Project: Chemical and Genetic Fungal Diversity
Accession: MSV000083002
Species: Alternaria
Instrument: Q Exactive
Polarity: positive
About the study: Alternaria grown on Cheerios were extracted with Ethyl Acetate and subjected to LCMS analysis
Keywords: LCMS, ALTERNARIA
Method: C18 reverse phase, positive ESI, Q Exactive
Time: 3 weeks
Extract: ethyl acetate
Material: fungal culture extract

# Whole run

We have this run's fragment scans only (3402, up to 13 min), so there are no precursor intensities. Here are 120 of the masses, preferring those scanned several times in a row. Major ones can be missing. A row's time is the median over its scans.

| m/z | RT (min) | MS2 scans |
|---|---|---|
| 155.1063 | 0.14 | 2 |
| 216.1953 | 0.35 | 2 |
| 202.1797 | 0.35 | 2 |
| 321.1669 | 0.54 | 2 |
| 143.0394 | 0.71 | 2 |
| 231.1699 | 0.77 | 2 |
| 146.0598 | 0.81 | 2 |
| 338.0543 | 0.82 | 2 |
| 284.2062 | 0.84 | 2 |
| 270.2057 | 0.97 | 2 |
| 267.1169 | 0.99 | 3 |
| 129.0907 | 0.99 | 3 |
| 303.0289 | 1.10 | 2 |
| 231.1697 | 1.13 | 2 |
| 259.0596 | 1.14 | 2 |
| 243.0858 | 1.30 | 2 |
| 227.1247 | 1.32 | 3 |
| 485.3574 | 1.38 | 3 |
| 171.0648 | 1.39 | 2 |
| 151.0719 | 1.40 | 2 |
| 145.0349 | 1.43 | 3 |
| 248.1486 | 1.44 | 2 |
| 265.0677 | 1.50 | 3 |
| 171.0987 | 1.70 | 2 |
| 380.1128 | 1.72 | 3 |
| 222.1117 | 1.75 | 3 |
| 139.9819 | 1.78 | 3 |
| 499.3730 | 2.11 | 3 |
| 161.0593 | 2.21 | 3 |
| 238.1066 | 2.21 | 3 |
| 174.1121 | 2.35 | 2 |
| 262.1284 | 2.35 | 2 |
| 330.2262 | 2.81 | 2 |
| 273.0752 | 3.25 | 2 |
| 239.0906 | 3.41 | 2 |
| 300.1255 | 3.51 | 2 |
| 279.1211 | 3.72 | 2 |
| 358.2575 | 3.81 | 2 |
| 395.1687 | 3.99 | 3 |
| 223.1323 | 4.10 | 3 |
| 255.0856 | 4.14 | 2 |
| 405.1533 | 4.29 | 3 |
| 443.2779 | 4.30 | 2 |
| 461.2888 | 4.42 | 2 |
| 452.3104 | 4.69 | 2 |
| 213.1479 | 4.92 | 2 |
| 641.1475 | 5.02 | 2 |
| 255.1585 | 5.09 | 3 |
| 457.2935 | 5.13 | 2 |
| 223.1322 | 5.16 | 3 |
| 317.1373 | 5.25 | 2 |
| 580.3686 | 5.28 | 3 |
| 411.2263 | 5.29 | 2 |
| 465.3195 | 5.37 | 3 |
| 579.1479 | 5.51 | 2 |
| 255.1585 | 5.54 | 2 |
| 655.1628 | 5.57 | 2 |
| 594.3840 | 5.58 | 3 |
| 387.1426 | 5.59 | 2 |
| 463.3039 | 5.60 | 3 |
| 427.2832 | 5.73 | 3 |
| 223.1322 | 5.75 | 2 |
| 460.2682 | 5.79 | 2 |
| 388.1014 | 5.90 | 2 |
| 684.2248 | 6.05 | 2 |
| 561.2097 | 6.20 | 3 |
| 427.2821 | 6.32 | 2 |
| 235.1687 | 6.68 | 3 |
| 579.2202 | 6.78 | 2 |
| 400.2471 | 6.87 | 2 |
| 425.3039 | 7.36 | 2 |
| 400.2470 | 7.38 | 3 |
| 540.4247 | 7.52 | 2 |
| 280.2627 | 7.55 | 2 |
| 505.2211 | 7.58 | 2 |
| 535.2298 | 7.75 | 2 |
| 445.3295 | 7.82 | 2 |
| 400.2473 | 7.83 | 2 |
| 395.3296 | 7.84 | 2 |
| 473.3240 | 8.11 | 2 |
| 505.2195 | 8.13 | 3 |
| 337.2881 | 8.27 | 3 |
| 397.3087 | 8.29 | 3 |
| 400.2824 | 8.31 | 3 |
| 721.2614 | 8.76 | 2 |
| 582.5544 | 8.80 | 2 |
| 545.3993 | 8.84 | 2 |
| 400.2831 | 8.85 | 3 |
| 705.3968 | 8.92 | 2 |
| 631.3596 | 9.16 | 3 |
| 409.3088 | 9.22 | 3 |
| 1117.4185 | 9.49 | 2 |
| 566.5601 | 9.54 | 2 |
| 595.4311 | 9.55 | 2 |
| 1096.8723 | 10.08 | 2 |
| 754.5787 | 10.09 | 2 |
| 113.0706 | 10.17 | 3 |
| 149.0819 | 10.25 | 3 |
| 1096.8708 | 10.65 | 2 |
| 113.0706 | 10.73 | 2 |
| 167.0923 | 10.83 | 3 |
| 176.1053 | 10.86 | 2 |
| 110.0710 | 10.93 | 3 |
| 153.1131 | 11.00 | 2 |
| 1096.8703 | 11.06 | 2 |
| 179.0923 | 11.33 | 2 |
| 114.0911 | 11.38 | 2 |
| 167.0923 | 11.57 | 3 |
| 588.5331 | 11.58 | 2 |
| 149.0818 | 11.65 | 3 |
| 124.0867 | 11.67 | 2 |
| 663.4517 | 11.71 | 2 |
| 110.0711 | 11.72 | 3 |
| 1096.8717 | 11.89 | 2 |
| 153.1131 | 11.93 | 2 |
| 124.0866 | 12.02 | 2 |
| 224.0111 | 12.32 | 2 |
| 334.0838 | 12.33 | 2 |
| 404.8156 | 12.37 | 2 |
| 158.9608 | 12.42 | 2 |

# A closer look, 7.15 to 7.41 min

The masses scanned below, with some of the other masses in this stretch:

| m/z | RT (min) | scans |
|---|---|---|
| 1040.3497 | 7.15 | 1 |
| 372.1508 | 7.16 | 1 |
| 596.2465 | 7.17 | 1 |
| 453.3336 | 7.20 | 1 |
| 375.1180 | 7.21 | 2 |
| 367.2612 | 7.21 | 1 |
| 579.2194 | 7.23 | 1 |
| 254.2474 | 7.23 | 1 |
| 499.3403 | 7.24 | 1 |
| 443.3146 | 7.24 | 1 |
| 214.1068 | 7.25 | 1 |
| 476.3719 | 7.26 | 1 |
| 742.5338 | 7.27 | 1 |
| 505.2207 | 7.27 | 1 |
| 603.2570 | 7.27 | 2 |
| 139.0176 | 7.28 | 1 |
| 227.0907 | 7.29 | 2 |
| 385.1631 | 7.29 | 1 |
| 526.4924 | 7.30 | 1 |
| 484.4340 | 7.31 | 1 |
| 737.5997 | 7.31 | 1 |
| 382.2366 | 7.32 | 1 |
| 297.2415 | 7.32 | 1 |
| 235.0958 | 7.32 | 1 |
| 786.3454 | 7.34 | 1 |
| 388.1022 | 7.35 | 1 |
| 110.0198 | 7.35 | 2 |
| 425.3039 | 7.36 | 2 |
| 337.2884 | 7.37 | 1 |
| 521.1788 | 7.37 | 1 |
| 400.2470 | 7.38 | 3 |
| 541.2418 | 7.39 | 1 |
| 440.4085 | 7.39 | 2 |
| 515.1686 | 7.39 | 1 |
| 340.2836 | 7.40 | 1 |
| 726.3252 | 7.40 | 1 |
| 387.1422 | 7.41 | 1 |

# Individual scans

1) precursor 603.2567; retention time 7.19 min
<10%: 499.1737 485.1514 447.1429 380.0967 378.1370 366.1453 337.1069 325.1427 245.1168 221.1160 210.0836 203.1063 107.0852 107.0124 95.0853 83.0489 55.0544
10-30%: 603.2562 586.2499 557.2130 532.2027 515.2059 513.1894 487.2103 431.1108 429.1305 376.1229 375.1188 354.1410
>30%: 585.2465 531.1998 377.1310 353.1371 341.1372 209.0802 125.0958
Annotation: Precursor loses H2O to 585.2465. Fragments with one fitting formula: 125.0958 C8H13O+, 107.0852 C8H11+, 95.0853 C7H11+, 55.0544 C4H7+. Tentative formulas, best first: C27H43N2O11S+, score 0.09. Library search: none.

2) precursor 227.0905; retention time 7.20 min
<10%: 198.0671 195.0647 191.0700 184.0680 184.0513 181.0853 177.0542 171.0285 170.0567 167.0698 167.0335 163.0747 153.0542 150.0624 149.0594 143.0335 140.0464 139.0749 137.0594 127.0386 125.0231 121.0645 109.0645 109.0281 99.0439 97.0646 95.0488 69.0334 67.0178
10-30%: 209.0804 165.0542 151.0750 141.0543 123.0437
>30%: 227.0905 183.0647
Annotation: Fragments: 183.0647 C9H11O4+, 151.0750 C9H11O2+. C11H15O5+; most likely C11H14O5 as [M+H]+. No structure assigned. (p = 0.99).
Ranked candidates for C11H14O5 [M+H]+: pyrenocine B, COc1cc(=O)oc(C)c1C(=O)CC(C)O 21%; Isochlamydosporol, COc1cc(=O)oc2c1C(O)OC(C)C2C 9%; not listed 70%

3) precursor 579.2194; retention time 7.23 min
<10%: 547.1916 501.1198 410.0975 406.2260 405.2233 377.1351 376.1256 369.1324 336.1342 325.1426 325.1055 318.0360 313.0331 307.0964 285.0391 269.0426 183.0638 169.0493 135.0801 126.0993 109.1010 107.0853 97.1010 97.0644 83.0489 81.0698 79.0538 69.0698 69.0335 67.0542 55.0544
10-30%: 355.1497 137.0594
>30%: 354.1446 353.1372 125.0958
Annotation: Fragments with one fitting formula: 125.0958 C8H13O+, 107.0853 C8H11+, 55.0544 C4H7+. Tentative formulas, best first: C30H36NaO10+, score 0.14. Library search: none.

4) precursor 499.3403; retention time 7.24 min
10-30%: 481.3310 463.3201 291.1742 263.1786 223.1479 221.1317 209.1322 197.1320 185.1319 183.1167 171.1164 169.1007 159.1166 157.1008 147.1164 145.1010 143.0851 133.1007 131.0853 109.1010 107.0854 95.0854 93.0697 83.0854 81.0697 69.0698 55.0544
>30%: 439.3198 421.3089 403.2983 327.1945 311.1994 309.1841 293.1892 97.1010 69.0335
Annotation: Assigned ions: 327.1945 C21H27O3+, 293.1892 C21H25O+. The ion is C31H47O5+. (p = 0.99)

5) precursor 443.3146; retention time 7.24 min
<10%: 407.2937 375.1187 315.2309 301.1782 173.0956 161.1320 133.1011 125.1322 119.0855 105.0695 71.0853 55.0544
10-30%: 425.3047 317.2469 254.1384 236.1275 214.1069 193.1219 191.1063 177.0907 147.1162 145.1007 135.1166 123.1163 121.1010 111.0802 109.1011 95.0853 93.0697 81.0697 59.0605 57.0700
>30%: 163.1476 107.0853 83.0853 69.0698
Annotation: Fragment formulas: 425.3047 C28H41O3+, 163.1476 C12H19+, 107.0853 C8H11+, 83.0853 C6H11+, 81.0697 C6H9+, 69.0698 C5H9+. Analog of Ergosterol peroxide (CC(C)C(C)C=CC(C)C1CCC2C1(C)CCC1C23C=CC2(CC(O)CCC12C)OO3); mass difference +13.9793, +O -H2. (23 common, 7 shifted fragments) Ion C28H43O4+, neutral C28H42O4. Treat the relationship as a lead only.

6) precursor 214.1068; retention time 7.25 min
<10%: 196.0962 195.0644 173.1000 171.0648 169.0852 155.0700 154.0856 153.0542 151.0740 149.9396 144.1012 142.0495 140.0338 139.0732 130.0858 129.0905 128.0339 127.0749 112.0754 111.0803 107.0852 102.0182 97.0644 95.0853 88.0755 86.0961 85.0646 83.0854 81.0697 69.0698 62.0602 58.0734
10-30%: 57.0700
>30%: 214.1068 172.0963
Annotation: Assigned ions: 196.0962 C10H14NO3+, 172.0963 C8H14NO3+, 140.0338 C6H6NO3+, 86.0961 C5H12N+, 85.0646 C5H9O+, 57.0700 C4H9+. The ion is C10H16NO4+. (p = 1.00)

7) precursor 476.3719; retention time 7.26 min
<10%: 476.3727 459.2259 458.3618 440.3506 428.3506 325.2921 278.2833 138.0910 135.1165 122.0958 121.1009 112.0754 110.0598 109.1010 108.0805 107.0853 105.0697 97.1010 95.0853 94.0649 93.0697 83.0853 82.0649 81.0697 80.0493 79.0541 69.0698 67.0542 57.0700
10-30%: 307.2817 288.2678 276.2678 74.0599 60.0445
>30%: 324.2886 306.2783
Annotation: Assigned product ions: 324.2886 C20H38NO2+, 306.2783 C20H36NO+, 288.2678 C20H34N+, 276.2678 C19H34N+, 74.0599 C3H8NO+, 60.0445 C2H6NO+. Tentative composition C29H50NO4+. (p = 0.84)

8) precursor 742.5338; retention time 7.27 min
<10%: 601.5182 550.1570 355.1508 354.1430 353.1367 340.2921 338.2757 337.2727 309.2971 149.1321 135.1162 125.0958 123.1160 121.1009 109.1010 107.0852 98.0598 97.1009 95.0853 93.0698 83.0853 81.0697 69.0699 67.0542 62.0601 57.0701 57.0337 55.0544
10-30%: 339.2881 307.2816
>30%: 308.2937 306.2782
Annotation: Assigned product ions: 339.2881 C21H39O3+, 337.2727 C21H37O3+, 308.2937 C20H38NO+, 306.2782 C20H36NO+. Tentatively LNAPE 18:1/N-18:2, CCCCCC=CCC=CCCCCCCCC(=O)NCCOP(=O)(O)OCC(O)COC(=O)CCCCCCCC=CCCCCCCCC or a related isomer (C41H76NO8P, [M+H]+). (p = 0.56)

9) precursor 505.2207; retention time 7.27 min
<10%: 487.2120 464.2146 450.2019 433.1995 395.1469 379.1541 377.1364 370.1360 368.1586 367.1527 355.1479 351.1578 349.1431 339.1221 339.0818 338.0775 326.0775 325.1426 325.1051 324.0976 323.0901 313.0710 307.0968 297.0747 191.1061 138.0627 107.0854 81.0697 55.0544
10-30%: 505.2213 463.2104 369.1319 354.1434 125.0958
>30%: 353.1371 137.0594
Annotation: Peaks explained: 369.1319 C21H21O6+, 353.1371 C21H21O5+, 137.0594 C8H9O2+. Tentative composition C30H33O7+. (p = 0.60)

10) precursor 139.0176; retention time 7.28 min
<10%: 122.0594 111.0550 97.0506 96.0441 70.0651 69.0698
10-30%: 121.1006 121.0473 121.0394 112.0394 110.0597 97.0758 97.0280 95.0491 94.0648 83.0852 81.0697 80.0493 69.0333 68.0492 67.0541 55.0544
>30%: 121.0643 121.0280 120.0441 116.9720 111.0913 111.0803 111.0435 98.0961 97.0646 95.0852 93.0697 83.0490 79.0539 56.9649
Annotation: Fragments with one fitting formula: 55.0544 C4H7+. No formula scored well. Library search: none.

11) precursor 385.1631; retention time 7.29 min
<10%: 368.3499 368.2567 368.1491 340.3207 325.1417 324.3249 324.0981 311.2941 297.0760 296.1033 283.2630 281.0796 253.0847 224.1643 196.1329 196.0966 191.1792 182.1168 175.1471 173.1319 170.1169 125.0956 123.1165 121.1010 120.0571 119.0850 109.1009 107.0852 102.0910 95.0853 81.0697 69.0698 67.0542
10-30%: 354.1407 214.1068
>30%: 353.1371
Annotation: Precursor loses CH4O to 353.1371. Tentative composition C22H25O6+. (p = 0.60)

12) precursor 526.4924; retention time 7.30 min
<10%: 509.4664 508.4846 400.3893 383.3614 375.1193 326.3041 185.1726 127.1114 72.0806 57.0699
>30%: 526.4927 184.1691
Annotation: Assigned product ions: 326.3041 C20H40NO2+, 184.1691 C11H22NO+. C31H64N3O3+; most likely C31H63N3O3 as [M+H]+. No structure assigned. (p = 0.70).
Ranked candidates for C31H63N3O3 [M+H]+: CCCCCCCC(=O)NCCCNCCCCNC(=O)CCCCCCCCCCCCCCCO (in silico) 6%; CCCCCCCCCCCCCC(O)CC(=O)NCCCCNCCCNC(=O)CCCCCCC (in silico) 4%; not listed 90%

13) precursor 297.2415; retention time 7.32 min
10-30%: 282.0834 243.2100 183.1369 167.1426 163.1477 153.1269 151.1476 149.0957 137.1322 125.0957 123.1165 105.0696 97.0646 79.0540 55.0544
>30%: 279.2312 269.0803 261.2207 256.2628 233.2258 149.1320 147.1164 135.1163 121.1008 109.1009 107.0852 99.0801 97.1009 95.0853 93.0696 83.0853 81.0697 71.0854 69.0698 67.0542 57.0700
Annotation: The ion is C18H33O3+. (p = 1.00)

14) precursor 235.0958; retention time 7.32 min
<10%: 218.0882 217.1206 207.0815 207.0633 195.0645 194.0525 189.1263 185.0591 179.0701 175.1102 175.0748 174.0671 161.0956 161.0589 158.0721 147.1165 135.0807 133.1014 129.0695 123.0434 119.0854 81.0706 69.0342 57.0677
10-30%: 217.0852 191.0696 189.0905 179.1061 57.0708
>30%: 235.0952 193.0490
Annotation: C13H15O4+; most likely C13H14O4 as [M+H]+. No structure assigned. (p = 0.77)

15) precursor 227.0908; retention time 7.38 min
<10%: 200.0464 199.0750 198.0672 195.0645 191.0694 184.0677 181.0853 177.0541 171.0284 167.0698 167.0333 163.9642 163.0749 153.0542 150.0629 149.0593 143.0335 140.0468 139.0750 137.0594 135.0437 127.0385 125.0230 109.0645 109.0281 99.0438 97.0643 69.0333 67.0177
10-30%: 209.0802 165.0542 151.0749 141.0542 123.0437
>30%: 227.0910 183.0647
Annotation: Peaks explained: 209.0802 C11H13O4+, 183.0647 C9H11O4+, 165.0542 C9H9O3+, 151.0749 C9H11O2+. C11H15O5+; most likely C11H14O5 as [M+H]+. No structure assigned. (p = 0.99).
Ranked candidates for C11H14O5 [M+H]+: pyrenocine B, COc1cc(=O)oc(C)c1C(=O)CC(C)O 21%; Isochlamydosporol, COc1cc(=O)oc2c1C(O)OC(C)C2C 9%; not listed 70%

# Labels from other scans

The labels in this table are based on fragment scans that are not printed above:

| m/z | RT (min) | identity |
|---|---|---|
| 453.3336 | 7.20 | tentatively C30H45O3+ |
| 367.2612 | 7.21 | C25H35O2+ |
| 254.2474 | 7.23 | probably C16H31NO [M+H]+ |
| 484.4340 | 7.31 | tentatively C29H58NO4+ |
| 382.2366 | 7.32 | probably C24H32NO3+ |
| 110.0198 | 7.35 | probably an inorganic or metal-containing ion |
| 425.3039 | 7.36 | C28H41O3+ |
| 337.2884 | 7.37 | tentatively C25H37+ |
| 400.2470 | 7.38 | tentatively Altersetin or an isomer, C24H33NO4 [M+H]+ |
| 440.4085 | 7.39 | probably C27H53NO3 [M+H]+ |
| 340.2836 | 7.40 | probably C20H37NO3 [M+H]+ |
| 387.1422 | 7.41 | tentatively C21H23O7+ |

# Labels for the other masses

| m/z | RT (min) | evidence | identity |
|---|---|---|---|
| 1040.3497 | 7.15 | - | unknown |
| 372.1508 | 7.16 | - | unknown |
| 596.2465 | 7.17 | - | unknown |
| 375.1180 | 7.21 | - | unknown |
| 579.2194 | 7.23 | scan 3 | unknown |
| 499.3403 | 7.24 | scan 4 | C31H47O5+ |
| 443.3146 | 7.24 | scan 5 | C28H43O4+ |
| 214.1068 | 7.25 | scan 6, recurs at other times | C10H16NO4+ (perhaps background, or a peak's tail) |
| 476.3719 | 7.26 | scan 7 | tentatively C29H50NO4+ |
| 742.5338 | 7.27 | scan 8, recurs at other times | tentatively LNAPE 18:1/N-18:2 or an isomer, C41H76NO8P [M+H]+ (perhaps background, or a peak's tail) |
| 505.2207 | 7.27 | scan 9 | tentatively C30H33O7+ |
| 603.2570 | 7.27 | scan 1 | unknown |
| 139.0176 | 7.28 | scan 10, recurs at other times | unknown (perhaps background, or a peak's tail) |
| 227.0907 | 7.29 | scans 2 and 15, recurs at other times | probably C11H14O5 [M+H]+ (perhaps background, or a peak's tail) |
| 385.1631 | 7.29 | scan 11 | tentatively C22H25O6+ |
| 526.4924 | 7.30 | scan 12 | probably C31H63N3O3 [M+H]+ |
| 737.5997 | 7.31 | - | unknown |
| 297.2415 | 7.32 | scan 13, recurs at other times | C18H33O3+ (perhaps background, or a peak's tail) |
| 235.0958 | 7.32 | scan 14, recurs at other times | probably C13H14O4 [M+H]+ (perhaps background, or a peak's tail) |
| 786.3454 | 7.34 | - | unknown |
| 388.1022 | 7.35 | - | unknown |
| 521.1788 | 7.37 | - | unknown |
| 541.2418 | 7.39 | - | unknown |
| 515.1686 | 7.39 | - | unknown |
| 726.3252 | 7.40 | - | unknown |